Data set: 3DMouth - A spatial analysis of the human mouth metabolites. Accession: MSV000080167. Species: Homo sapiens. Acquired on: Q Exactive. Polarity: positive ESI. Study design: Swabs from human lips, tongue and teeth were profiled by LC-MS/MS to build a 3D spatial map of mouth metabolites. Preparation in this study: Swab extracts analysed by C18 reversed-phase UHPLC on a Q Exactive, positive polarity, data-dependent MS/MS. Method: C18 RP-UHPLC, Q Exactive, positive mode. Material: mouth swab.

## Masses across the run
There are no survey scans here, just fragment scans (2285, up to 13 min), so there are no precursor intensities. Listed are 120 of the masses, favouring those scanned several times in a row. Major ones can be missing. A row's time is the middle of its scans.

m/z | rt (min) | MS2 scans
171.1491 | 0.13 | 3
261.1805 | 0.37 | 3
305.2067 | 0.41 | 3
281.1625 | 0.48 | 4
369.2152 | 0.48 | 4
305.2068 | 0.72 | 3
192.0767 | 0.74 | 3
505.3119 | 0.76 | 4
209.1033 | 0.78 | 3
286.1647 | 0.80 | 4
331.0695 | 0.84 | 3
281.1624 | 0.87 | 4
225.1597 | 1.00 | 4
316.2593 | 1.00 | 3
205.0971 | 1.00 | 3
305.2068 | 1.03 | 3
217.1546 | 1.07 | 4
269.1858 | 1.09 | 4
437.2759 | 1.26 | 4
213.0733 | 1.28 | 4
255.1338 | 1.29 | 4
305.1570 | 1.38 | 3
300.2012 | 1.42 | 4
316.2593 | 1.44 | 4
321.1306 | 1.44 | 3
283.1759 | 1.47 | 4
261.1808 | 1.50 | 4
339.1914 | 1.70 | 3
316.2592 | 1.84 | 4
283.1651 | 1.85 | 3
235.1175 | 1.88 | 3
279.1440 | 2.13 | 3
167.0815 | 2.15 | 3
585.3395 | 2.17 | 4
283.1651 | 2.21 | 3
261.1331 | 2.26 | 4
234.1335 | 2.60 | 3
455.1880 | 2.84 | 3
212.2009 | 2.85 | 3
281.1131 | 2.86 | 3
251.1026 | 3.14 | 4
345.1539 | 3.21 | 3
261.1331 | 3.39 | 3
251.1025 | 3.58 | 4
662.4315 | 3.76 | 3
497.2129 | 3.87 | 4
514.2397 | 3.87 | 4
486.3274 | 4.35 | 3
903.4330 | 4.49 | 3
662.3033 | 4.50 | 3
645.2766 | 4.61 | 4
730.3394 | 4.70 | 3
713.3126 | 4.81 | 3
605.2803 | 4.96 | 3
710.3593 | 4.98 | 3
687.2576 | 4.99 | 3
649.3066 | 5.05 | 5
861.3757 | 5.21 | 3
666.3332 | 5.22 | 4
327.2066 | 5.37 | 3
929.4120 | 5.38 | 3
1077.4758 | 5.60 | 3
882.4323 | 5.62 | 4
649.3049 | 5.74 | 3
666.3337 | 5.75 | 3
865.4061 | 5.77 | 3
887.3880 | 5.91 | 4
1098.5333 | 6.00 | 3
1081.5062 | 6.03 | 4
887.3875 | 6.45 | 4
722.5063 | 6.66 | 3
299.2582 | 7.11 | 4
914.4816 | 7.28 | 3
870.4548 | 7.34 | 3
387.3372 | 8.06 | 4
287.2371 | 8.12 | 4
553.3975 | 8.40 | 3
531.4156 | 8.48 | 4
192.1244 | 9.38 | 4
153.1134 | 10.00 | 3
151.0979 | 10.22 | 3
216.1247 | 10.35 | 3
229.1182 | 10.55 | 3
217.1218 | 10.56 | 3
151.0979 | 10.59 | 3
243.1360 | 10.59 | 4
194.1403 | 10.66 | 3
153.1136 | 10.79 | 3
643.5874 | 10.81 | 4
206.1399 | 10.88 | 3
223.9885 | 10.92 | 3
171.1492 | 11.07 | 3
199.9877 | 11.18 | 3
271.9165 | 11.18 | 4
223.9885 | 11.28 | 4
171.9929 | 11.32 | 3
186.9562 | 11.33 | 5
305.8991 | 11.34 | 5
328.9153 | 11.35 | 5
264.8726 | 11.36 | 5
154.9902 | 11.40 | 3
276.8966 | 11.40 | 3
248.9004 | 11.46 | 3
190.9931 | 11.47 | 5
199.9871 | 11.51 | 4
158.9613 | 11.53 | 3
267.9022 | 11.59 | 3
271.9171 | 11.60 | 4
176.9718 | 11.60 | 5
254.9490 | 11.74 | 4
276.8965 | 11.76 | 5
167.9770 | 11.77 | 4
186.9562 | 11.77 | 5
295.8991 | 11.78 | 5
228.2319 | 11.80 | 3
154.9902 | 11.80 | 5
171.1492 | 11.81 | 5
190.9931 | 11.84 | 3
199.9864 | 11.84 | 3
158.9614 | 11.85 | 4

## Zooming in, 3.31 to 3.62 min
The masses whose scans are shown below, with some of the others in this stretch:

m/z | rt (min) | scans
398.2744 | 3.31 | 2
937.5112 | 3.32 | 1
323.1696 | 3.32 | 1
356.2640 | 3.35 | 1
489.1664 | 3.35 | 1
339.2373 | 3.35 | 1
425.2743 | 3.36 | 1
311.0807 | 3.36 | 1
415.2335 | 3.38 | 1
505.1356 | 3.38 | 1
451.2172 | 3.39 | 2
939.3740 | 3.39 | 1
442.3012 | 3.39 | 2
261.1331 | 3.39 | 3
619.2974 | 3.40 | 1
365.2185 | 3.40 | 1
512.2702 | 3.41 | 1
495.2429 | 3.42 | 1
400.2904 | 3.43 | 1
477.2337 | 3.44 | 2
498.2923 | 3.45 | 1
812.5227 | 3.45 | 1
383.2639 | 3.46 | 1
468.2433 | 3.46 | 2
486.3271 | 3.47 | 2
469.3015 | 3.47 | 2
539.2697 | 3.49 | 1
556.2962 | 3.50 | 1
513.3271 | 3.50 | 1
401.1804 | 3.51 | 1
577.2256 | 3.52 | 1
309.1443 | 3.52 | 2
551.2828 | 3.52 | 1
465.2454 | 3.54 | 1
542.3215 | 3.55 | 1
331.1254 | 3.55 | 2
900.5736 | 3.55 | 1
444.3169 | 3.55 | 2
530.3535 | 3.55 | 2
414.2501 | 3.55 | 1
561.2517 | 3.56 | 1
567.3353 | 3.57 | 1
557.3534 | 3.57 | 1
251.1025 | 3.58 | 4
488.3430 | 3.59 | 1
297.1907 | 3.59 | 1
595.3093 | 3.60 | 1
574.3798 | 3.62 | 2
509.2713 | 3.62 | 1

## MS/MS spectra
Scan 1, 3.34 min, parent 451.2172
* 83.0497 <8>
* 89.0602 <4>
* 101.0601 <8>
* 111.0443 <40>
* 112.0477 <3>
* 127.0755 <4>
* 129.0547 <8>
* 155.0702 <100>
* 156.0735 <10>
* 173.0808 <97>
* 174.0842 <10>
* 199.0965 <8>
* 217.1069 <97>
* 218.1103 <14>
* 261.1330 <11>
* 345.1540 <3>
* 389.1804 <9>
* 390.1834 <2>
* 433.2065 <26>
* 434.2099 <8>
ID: C20H35O11+; most likely C20H34O11 as [M+H]+. No structure assigned. Estimated probability 1.00. Likely class: Carboxylic acids and derivatives.
Ranked candidates for C20H34O11 [M+H]+:
O=C(O)CCCCC(=O)OCCOCCOC(=O)CCCCC(=O)OCCOCCO (in silico) (0.08)
O=C(CCCCC(=O)OCCOCCOC(=O)CCCCC(=O)OCCO)OCCO (in silico) (0.06)
not listed (0.86)
Peak assignments:
83.0497 = C5H7O+
89.0602 = C4H9O2+
101.0601 = C5H9O2+
111.0443 = C6H7O2+
129.0547 = C6H9O3+
173.0808 = C8H13O4+
199.0965 = C10H15O4+
217.1069 = C10H17O5+
261.1330 = C12H21O6+
389.1804 = C18H29O9+
433.2065 = C20H33O10+

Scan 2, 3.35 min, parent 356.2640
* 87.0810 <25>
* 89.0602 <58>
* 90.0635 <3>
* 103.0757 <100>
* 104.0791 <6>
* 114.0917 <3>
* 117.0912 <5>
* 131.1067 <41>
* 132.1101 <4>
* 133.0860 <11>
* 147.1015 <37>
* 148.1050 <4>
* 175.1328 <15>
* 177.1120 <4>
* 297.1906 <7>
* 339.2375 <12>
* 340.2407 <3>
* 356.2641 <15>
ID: C16H38NO7+; most likely C16H34O7 as [M+NH4]+. No structure assigned. Estimated probability 1.00. Likely class: Organooxygen compounds.
Ranked candidates for C16H34O7 [M+NH4]+:
CCCOCCOCCOCCOCCOCCOCCOC (0.26)
COCCOCCOCCOCCOCCOCCOC(C)C (0.12)
not listed (0.62)
Peak assignments:
87.0810 = C5H11O+
89.0602 = C4H9O2+
103.0757 = C5H11O2+
117.0912 = C6H13O2+
131.1067 = C7H15O2+
133.0860 = C6H13O3+
147.1015 = C7H15O3+
175.1328 = C9H19O3+
177.1120 = C8H17O4+
297.1906 = C13H29O7+
339.2375 = C16H35O7+
356.2641 = C16H38NO7+ precursor

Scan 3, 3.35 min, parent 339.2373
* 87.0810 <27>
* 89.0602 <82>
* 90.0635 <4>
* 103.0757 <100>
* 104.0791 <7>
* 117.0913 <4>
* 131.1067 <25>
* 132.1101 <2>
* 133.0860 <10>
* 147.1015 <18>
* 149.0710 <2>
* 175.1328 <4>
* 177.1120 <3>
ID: Elutes with scan 2, and together they fit one molecule, C16H34O7, as [M+NH4]+ there and [M+H]+ here. The ion is then C16H35O7+.
Peak assignments:
87.0810 = C5H11O+
89.0602 = C4H9O2+
103.0757 = C5H11O2+
117.0913 = C6H13O2+
131.1067 = C7H15O2+
133.0860 = C6H13O3+
147.1015 = C7H15O3+

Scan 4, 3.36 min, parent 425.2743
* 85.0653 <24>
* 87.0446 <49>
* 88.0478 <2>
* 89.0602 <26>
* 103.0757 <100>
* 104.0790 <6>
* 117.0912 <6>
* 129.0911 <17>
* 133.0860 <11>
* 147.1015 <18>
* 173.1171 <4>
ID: C20H41O9+; most likely C20H40O9 as [M+H]+. No structure assigned. Estimated probability 0.93. Likely class: Organooxygen compounds.
Ranked candidates for C20H40O9 [M+H]+:
C=CCOCCOCCOCCOCCOCCOCCOCCOCCOC (0.47)
C=C(C)OCCOCCOCCOCCOCCOCCOCCOCCOC (in silico) (0.03)
not listed (0.50)
Peak assignments:
85.0653 = C5H9O+
87.0446 = C4H7O2+
89.0602 = C4H9O2+
103.0757 = C5H11O2+
117.0912 = C6H13O2+
129.0911 = C7H13O2+
133.0860 = C6H13O3+
147.1015 = C7H15O3+
173.1171 = C9H17O3+

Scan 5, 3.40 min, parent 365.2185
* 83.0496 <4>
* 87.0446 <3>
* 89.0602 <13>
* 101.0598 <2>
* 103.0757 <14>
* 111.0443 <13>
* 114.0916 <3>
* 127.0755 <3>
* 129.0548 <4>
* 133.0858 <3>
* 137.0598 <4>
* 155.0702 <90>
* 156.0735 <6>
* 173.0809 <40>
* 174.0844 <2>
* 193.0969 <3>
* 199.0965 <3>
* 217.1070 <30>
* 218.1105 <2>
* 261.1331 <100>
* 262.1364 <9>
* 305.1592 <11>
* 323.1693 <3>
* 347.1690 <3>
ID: C17H33O8+; most likely C17H32O8 as [M+H]+. No structure assigned. Estimated probability 0.98.
Peak assignments:
89.0602 = C4H9O2+
103.0757 = C5H11O2+
111.0443 = C6H7O2+
129.0548 = C6H9O3+
173.0809 = C8H13O4+
217.1070 = C10H17O5+
261.1331 = C12H21O6+
305.1592 = C14H25O7+

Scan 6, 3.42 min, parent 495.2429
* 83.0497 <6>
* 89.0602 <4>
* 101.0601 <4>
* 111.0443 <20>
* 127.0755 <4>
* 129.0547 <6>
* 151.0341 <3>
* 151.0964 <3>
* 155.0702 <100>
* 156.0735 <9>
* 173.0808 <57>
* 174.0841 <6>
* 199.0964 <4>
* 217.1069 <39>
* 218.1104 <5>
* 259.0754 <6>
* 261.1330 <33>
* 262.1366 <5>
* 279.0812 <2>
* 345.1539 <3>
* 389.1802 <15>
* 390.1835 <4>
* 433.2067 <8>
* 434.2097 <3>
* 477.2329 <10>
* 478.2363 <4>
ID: Best ion formula, uncertain: C22H39O12+. This ion alone may not settle the call. Estimated probability 0.70.
Peak assignments:
83.0497 = C5H7O+
89.0602 = C4H9O2+
111.0443 = C6H7O2+
129.0547 = C6H9O3+
173.0808 = C8H13O4+
217.1069 = C10H17O5+
259.0754 = C18H11O2+
261.1330 = C12H21O6+
389.1802 = C18H29O9+
433.2067 = C20H33O10+
477.2329 = C22H37O11+

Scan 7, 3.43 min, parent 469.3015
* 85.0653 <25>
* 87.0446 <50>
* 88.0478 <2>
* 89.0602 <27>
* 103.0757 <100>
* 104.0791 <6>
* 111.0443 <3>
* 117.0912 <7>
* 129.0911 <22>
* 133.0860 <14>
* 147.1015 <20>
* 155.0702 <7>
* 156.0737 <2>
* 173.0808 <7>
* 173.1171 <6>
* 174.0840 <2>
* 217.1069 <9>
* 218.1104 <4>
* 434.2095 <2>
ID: The ion is C22H45O10+. Estimated probability 0.99. Likely class: Organooxygen compounds.
Peak assignments:
85.0653 = C5H9O+
87.0446 = C4H7O2+
89.0602 = C4H9O2+
103.0757 = C5H11O2+
117.0912 = C6H13O2+
129.0911 = C7H13O2+
133.0860 = C6H13O3+
147.1015 = C7H15O3+
173.0808 = C8H13O4+
173.1171 = C9H17O3+
217.1069 = C10H17O5+

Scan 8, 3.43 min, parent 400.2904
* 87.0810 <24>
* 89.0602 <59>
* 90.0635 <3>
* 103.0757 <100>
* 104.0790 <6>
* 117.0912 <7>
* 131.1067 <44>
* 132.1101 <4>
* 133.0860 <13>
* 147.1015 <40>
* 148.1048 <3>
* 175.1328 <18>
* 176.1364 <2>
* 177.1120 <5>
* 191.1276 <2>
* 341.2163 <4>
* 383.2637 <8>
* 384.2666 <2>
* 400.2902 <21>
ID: C18H42NO8+; most likely C18H38O8 as [M+NH4]+. No structure assigned. Estimated probability 1.00. Likely class: Organooxygen compounds.
Peak assignments:
87.0810 = C5H11O+
89.0602 = C4H9O2+
103.0757 = C5H11O2+
117.0912 = C6H13O2+
131.1067 = C7H15O2+
133.0860 = C6H13O3+
147.1015 = C7H15O3+
175.1328 = C9H19O3+
177.1120 = C8H17O4+
341.2163 = C15H33O8+
383.2637 = C18H39O8+
400.2902 = C18H42NO8+ precursor

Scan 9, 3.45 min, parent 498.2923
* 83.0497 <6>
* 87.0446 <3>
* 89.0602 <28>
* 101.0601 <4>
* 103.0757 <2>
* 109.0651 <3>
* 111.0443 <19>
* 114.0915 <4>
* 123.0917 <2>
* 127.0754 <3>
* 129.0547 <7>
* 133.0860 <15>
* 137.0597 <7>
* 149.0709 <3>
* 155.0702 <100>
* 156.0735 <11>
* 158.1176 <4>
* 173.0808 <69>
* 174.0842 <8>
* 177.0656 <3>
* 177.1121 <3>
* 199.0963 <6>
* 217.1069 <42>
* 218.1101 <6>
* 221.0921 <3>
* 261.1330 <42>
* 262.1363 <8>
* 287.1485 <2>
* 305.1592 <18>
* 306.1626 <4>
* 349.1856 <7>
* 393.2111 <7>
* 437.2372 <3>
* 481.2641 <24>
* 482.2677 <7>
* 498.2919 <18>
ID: C22H44NO11+; most likely C22H40O11 as [M+NH4]+. No structure assigned. Estimated probability 0.92. Likely class: Carboxylic acids and derivatives.
Peak assignments:
83.0497 = C5H7O+
89.0602 = C4H9O2+
111.0443 = C6H7O2+
129.0547 = C6H9O3+
133.0860 = C6H13O3+
137.0597 = C8H9O2+
173.0808 = C8H13O4+
199.0963 = C10H15O4+
217.1069 = C10H17O5+
261.1330 = C12H21O6+
305.1592 = C14H25O7+
349.1856 = C16H29O8+
393.2111 = C18H33O9+
481.2641 = C22H41O11+
498.2919 = C22H44NO11+ precursor

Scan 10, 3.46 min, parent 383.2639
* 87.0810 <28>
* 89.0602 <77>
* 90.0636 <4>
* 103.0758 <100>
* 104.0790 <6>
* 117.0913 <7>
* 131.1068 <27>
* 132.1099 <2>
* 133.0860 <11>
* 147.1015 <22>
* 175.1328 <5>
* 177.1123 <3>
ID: Comes out with scan 8, and together they fit one molecule, C18H38O8, as [M+NH4]+ there and [M+H]+ here. [M+H]+ of C18H38O8; best candidate, uncertain: CCCOCCOCCOCCOCCOCCOCCOCCOC. Estimated probability 0.52. Likely class: Organooxygen compounds.
Ranked candidates for C18H38O8 [M+H]+:
CCCOCCOCCOCCOCCOCCOCCOCCOC (0.52)
COCCOCCOCCOCCOCCOCCOCCOC(C)C (0.13)
not listed (0.35)
Peak assignments:
87.0810 = C5H11O+
89.0602 = C4H9O2+
103.0758 = C5H11O2+
117.0913 = C6H13O2+
131.1068 = C7H15O2+
133.0860 = C6H13O3+
147.1015 = C7H15O3+
175.1328 = C9H19O3+

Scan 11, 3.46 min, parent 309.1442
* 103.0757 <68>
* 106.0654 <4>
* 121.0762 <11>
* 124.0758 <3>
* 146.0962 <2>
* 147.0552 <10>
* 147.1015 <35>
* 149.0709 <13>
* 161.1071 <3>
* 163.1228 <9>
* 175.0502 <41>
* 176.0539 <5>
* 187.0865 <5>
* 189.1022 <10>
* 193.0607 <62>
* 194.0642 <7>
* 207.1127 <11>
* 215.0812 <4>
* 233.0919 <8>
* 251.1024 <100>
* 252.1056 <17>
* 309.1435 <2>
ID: C15H21N2O5+; most likely C15H20N2O5 as [M+H]+. No structure assigned. Estimated probability 0.91.
Peak assignments:
103.0757 = C5H11O2+
106.0654 = C7H8N+
121.0762 = C7H9N2+
147.0552 = C8H7N2O+
147.1015 = C7H15O3+
149.0709 = C8H9N2O+
163.1228 = C10H15N2+
175.0502 = C9H7N2O2+
187.0865 = C11H11N2O+
189.1022 = C11H13N2O+
193.0607 = C9H9N2O3+
207.1127 = C11H15N2O2+
233.0919 = C12H13N2O3+
251.1024 = C12H15N2O4+
309.1435 = C15H21N2O5+ precursor

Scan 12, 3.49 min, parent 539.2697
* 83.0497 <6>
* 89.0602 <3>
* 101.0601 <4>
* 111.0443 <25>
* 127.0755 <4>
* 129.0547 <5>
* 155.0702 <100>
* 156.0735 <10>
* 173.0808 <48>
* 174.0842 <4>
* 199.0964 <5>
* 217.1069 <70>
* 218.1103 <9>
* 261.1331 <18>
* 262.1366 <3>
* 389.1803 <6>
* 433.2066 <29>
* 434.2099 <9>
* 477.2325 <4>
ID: C24H43O13+; most likely C24H42O13 as [M+H]+. No structure assigned. Estimated probability 0.99. Likely class: Carboxylic acids and derivatives.
Ranked candidates for C24H42O13 [M+H]+:
O=C(CCCCC(=O)OCCOCCOC(=O)CCCCC(=O)OCCOCCO)OCCOCCO (in silico) (0.13)
not listed (0.87)
Peak assignments:
83.0497 = C5H7O+
111.0443 = C6H7O2+
129.0547 = C6H9O3+
173.0808 = C8H13O4+
199.0964 = C10H15O4+
217.1069 = C10H17O5+
261.1331 = C12H21O6+
389.1803 = C18H29O9+
433.2066 = C20H33O10+

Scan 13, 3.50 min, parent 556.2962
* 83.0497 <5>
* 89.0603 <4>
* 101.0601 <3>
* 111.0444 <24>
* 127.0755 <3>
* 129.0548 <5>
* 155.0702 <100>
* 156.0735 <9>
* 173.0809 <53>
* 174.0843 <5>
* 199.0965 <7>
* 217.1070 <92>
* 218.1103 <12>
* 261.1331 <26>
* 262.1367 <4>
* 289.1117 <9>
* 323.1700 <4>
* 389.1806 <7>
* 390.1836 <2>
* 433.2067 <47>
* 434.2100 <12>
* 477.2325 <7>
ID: Elutes with scan 12, and together they fit one molecule, C24H42O13, as [M+H]+ there and [M+NH4]+ here. That would make the ion C24H46NO13+.
Ranked candidates for C24H42O13 [M+NH4]+:
O=C(CCCCC(=O)OCCOCCOC(=O)CCCCC(=O)OCCOCCO)OCCOCCO (in silico) (0.18)
not listed (0.82)
Peak assignments:
83.0497 = C5H7O+
111.0444 = C6H7O2+
129.0548 = C6H9O3+
173.0809 = C8H13O4+
199.0965 = C10H15O4+
217.1070 = C10H17O5+
261.1331 = C12H21O6+
477.2325 = C22H37O11+

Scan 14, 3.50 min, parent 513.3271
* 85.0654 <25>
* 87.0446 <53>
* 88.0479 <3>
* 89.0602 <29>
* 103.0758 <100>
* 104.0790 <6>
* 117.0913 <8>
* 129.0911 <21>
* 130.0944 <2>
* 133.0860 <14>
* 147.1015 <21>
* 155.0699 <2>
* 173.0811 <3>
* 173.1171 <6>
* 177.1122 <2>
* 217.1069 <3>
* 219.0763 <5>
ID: The ion is C24H49O11+. Estimated probability 0.99.
Peak assignments:
85.0654 = C5H9O+
87.0446 = C4H7O2+
89.0602 = C4H9O2+
103.0758 = C5H11O2+
117.0913 = C6H13O2+
129.0911 = C7H13O2+
133.0860 = C6H13O3+
147.1015 = C7H15O3+
173.1171 = C9H17O3+

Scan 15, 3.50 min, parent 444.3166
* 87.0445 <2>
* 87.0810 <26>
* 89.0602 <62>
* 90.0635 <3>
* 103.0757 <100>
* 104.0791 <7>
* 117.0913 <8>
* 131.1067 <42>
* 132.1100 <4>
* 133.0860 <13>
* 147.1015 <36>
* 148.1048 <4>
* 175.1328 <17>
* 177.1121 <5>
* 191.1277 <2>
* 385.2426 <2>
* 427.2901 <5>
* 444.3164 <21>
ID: C20H46NO9+; most likely C20H42O9 as [M+NH4]+. No structure assigned. Estimated probability 1.00. Likely class: Organooxygen compounds.
Ranked candidates for C20H42O9 [M+NH4]+:
CCCOCCOCCOCCOCCOCCOCCOCCOCCOC (0.35)
COCCOCCOCCOCCOCCOCCOCCOCCOC(C)C (0.08)
not listed (0.57)
Peak assignments:
87.0810 = C5H11O+
89.0602 = C4H9O2+
103.0757 = C5H11O2+
117.0913 = C6H13O2+
131.1067 = C7H15O2+
133.0860 = C6H13O3+
147.1015 = C7H15O3+
175.1328 = C9H19O3+
177.1121 = C8H17O4+
427.2901 = C20H43O9+
444.3164 = C20H46NO9+ precursor

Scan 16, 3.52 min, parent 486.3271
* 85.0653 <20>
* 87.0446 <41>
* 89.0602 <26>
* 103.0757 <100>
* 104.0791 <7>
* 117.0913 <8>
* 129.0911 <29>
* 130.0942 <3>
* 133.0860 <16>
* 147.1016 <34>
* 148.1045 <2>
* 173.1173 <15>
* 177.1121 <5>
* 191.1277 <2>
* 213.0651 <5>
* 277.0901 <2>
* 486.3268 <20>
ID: [M+NH4]+ of C22H44O10; best candidate, uncertain: C=CCOCCOCCOCCOCCOCCOCCOCCOCCOCCOC. Estimated probability 0.61. Likely class: Organooxygen compounds.
Ranked candidates for C22H44O10 [M+NH4]+:
C=CCOCCOCCOCCOCCOCCOCCOCCOCCOCCOC (0.61)
not listed (0.39)
Peak assignments:
85.0653 = C5H9O+
87.0446 = C4H7O2+
89.0602 = C4H9O2+
103.0757 = C5H11O2+
117.0913 = C6H13O2+
129.0911 = C7H13O2+
133.0860 = C6H13O3+
147.1016 = C7H15O3+
173.1173 = C9H17O3+
177.1121 = C8H17O4+
486.3268 = C22H48NO10+ precursor

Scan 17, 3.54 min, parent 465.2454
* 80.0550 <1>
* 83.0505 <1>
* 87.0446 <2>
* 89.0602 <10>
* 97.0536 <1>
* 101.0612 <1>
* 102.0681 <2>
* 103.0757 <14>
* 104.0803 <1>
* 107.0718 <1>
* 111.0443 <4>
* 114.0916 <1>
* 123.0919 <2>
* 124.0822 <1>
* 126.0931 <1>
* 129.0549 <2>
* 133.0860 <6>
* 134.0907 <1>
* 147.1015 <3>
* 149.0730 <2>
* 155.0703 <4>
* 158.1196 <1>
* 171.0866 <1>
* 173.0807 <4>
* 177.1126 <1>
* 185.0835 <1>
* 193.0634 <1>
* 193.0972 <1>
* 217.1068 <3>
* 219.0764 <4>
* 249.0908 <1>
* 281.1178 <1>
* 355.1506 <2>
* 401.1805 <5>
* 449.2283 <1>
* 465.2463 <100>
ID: Appears at about the same time as scan 15, and together they fit one molecule, C20H42O9, as [M+NH4]+ there and [M+K]+ here. So this ion is probably C20H42KO9+.
Peak assignments:
87.0446 = C4H7O2+
89.0602 = C4H9O2+
103.0757 = C5H11O2+
111.0443 = C6H7O2+
129.0549 = C6H9O3+
133.0860 = C6H13O3+
147.1015 = C7H15O3+
149.0730 = C8H14K+
173.0807 = C8H13O4+
177.1126 = C8H17O4+
193.0634 = C9H14KO2+
217.1068 = C10H17O5+
465.2463 = C20H42KO9+ precursor

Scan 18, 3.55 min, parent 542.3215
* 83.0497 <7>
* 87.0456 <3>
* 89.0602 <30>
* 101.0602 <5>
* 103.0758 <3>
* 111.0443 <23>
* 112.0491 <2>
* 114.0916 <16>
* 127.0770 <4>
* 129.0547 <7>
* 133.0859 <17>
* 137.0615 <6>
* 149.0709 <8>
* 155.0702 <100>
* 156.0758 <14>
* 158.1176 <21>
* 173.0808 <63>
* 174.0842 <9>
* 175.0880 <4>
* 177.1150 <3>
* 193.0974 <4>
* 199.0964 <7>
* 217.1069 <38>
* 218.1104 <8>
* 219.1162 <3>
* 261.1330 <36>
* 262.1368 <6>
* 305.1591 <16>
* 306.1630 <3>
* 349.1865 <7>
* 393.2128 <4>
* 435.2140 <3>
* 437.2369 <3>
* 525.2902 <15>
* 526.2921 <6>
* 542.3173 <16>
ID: Small ions: 101.0602 C5H9O2+, 89.0602 C4H9O2+, 83.0497 C5H7O+. Often a marker: 89.0602 (polyethylene glycol unit); isomers are possible.

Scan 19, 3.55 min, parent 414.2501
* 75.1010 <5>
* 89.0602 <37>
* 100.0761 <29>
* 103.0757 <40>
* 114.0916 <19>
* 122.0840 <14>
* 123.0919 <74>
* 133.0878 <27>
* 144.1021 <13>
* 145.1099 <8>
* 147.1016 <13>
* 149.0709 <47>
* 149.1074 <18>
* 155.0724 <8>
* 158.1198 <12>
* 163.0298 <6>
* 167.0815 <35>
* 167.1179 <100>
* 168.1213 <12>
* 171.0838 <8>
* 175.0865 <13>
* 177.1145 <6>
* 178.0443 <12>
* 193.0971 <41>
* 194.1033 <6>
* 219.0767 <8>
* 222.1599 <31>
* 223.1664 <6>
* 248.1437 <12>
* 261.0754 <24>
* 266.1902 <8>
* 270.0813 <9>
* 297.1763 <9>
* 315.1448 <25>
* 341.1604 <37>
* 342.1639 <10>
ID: Small ions: 149.1074 C9H13N2+, 123.0919 C7H11N2+, 103.0757 C5H11O2+, 100.0761 C5H10NO+, 89.0602 C4H9O2+. Often a marker: 89.0602 (polyethylene glycol unit); isomers are possible.

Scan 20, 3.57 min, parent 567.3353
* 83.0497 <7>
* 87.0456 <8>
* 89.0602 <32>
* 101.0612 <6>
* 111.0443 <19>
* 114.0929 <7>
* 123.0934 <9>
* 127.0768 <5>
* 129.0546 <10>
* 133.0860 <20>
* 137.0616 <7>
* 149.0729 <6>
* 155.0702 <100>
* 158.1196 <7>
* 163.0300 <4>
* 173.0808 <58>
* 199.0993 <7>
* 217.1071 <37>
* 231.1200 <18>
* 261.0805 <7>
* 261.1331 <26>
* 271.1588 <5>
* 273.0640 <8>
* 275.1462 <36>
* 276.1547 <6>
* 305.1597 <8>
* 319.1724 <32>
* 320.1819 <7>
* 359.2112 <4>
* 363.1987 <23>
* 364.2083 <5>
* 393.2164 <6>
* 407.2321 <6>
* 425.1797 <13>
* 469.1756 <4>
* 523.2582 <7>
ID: Best ion formula, uncertain: C27H51O12+. Estimated probability 0.58.
Ranked candidates for C27H50O12 [M+H]+:
CCCCCCC(=O)OCCOCCOCCOCCOCCOCCOCCOC(=O)CCCCC(=O)O (0.38)
not listed (0.62)
Peak assignments:
83.0497 = C5H7O+
89.0602 = C4H9O2+
111.0443 = C6H7O2+
129.0546 = C6H9O3+
133.0860 = C6H13O3+
173.0808 = C8H13O4+
217.1071 = C10H17O5+
261.1331 = C12H21O6+
305.1597 = C14H25O7+

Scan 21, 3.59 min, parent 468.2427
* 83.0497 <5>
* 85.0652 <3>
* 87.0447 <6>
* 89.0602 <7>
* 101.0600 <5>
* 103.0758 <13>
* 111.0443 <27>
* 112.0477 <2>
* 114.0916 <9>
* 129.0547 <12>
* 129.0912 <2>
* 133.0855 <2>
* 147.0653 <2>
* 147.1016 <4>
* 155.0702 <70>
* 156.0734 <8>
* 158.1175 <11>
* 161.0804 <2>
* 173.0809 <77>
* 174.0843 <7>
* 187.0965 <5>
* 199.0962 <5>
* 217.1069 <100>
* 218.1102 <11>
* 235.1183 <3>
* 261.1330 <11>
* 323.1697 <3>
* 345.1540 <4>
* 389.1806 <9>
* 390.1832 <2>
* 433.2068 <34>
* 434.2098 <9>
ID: This mass peaks at the same time as that of scan 1, and the two masses fit one molecule, C20H34O11, as [M+H]+ there and [M+NH4]+ here. The ion is then C20H38NO11+.
Ranked candidates for C20H34O11 [M+NH4]+:
O=C(O)CCCCC(=O)OCCOCCOCCOCCOC(=O)CCCCC(=O)O (0.07)
O=C(CCCCC(=O)OCCOCCOC(=O)CCCCC(=O)OCCO)OCCO (in silico) (0.05)
not listed (0.88)
Peak assignments:
83.0497 = C5H7O+
87.0447 = C4H7O2+
89.0602 = C4H9O2+
101.0600 = C5H9O2+
103.0758 = C5H11O2+
111.0443 = C6H7O2+
129.0547 = C6H9O3+
158.1175 = C8H16NO2+
173.0809 = C8H13O4+
187.0965 = C9H15O4+
199.0962 = C10H15O4+
217.1069 = C10H17O5+
261.1330 = C12H21O6+
389.1806 = C18H29O9+
433.2068 = C20H33O10+

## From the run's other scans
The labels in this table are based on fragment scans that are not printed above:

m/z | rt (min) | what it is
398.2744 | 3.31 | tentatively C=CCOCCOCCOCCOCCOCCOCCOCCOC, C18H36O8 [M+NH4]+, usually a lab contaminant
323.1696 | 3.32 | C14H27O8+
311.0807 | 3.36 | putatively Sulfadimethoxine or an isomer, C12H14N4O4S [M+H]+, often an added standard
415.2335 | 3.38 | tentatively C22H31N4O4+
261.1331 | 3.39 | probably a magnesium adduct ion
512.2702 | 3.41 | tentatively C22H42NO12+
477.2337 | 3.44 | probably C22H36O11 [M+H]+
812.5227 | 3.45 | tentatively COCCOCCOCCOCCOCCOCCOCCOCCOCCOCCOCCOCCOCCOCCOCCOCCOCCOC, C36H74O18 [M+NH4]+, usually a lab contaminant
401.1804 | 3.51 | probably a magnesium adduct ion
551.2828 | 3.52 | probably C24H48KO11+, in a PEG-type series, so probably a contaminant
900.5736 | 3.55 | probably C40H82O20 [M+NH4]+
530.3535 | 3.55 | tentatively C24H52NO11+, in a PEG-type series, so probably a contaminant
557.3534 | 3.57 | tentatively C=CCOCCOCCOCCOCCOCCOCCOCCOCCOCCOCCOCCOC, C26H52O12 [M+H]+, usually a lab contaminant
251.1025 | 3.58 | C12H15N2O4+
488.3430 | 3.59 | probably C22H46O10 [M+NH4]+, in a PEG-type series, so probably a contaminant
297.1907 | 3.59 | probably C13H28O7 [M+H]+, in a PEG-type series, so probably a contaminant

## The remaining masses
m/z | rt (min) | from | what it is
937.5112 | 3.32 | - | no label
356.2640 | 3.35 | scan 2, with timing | probably [M+NH4]+ of the molecule that gives 339.2373 (C16H34O7)
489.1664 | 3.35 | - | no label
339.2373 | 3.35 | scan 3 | probably C16H34O7 [M+H]+
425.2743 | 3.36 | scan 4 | probably C20H40O9 [M+H]+, in a PEG-type series, so probably a contaminant
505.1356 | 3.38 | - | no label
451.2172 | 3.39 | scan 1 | probably C20H34O11 [M+H]+, in a PEG-type series, so probably a contaminant
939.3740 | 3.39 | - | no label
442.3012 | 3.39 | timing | probably [M+NH4]+ of the molecule that gives 425.2743 (C20H40O9), in a PEG-type series, so probably a contaminant
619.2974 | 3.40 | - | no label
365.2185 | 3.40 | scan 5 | probably C17H32O8 [M+H]+
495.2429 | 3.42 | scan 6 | tentatively C22H39O12+, in a PEG-type series, so probably a contaminant
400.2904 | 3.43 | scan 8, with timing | probably [M+NH4]+ of the molecule that gives 383.2639 (tentatively CCCOCCOCCOCCOCCOCCOCCOCCOC), usually a lab contaminant
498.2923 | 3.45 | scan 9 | probably C22H40O11 [M+NH4]+
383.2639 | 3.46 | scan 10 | tentatively CCCOCCOCCOCCOCCOCCOCCOCCOC, C18H38O8 [M+H]+, usually a lab contaminant
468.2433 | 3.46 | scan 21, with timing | probably [M+NH4]+ of the molecule that gives 451.2172 (C20H34O11), in a PEG-type series, so probably a contaminant
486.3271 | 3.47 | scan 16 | tentatively C=CCOCCOCCOCCOCCOCCOCCOCCOCCOCCOC, C22H44O10 [M+NH4]+, usually a lab contaminant
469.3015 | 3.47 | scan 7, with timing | probably [M+H]+ of the molecule that gives 486.3271 (tentatively C=CCOCCOCCOCCOCCOCCOCCOCCOCCOCCOC), usually a lab contaminant
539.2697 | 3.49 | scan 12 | probably C24H42O13 [M+H]+, in a PEG-type series, so probably a contaminant
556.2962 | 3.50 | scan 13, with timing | probably [M+NH4]+ of the molecule that gives 539.2697 (C24H42O13), in a PEG-type series, so probably a contaminant
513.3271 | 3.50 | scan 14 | C24H49O11+, in a PEG-type series, so probably a contaminant
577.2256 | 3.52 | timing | probably [M+K]+ of the molecule that gives 539.2697 (C24H42O13), in a PEG-type series, so probably a contaminant
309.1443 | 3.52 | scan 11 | probably C15H20N2O5 [M+H]+
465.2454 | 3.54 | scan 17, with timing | probably [M+K]+ of the molecule that gives 444.3169 (C20H42O9), in a PEG-type series, so probably a contaminant
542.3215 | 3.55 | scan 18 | no label
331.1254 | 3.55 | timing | probably [M+Na]+ of the molecule that gives 309.1443 (C15H20N2O5)
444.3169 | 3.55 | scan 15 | probably C20H42O9 [M+NH4]+, in a PEG-type series, so probably a contaminant
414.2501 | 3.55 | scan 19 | no label
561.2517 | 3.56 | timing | probably [M+Na]+ of the molecule that gives 539.2697 (C24H42O13), in a PEG-type series, so probably a contaminant
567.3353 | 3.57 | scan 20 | tentatively C27H51O12+
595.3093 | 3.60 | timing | probably [M+K]+ of the molecule that gives 557.3534 (tentatively C=CCOCCOCCOCCOCCOCCOCCOCCOCCOCCOCCOCCOC), usually a lab contaminant
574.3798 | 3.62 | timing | probably [M+NH4]+ of the molecule that gives 557.3534 (tentatively C=CCOCCOCCOCCOCCOCCOCCOCCOCCOCCOCCOCCOC), usually a lab contaminant
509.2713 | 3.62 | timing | probably [M+K]+ of the molecule that gives 488.3430 (C22H46O10), in a PEG-type series, so probably a contaminant

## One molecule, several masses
- At 3.35 min, 2 masses probably come from one molecule, C16H34O7: 339.2373 [M+H]+ and 356.2640 [M+NH4]+.
- At 3.36 min, 2 masses probably come from one molecule, C20H40O9, in a PEG-type series, so probably a contaminant: 425.2743 [M+H]+ and 442.3012 [M+NH4]+.
- At 3.39 min, 2 masses probably come from one molecule, C20H34O11, in a PEG-type series, so probably a contaminant: 451.2172 [M+H]+ and 468.2433 [M+NH4]+.
- At 3.46 min, 2 masses probably come from one molecule, tentatively CCCOCCOCCOCCOCCOCCOCCOCCOC (C18H38O8), usually a lab contaminant: 383.2639 [M+H]+ and 400.2904 [M+NH4]+.
- At 3.47 min, 2 masses probably come from one molecule, tentatively C=CCOCCOCCOCCOCCOCCOCCOCCOCCOCCOC (C22H44O10), usually a lab contaminant: 486.3271 [M+NH4]+ and 469.3015 [M+H]+.
- At 3.49 min, 4 masses probably come from one molecule, C24H42O13, in a PEG-type series, so probably a contaminant: 539.2697 [M+H]+, 561.2517 [M+Na]+, 556.2962 [M+NH4]+ and 577.2256 [M+K]+.
- At 3.52 min, 2 masses probably come from one molecule, C15H20N2O5: 309.1443 [M+H]+ and 331.1254 [M+Na]+.
- At 3.55 min, 2 masses probably come from one molecule, C20H42O9, in a PEG-type series, so probably a contaminant: 444.3169 [M+NH4]+ and 465.2454 [M+K]+.
- At 3.57 min, 3 masses probably come from one molecule, tentatively C=CCOCCOCCOCCOCCOCCOCCOCCOCCOCCOCCOCCOC (C26H52O12), usually a lab contaminant: 557.3534 [M+H]+, 574.3798 [M+NH4]+ and 595.3093 [M+K]+.
- At 3.59 min, 2 masses probably come from one molecule, C22H46O10, in a PEG-type series, so probably a contaminant: 488.3430 [M+NH4]+ and 509.2713 [M+K]+.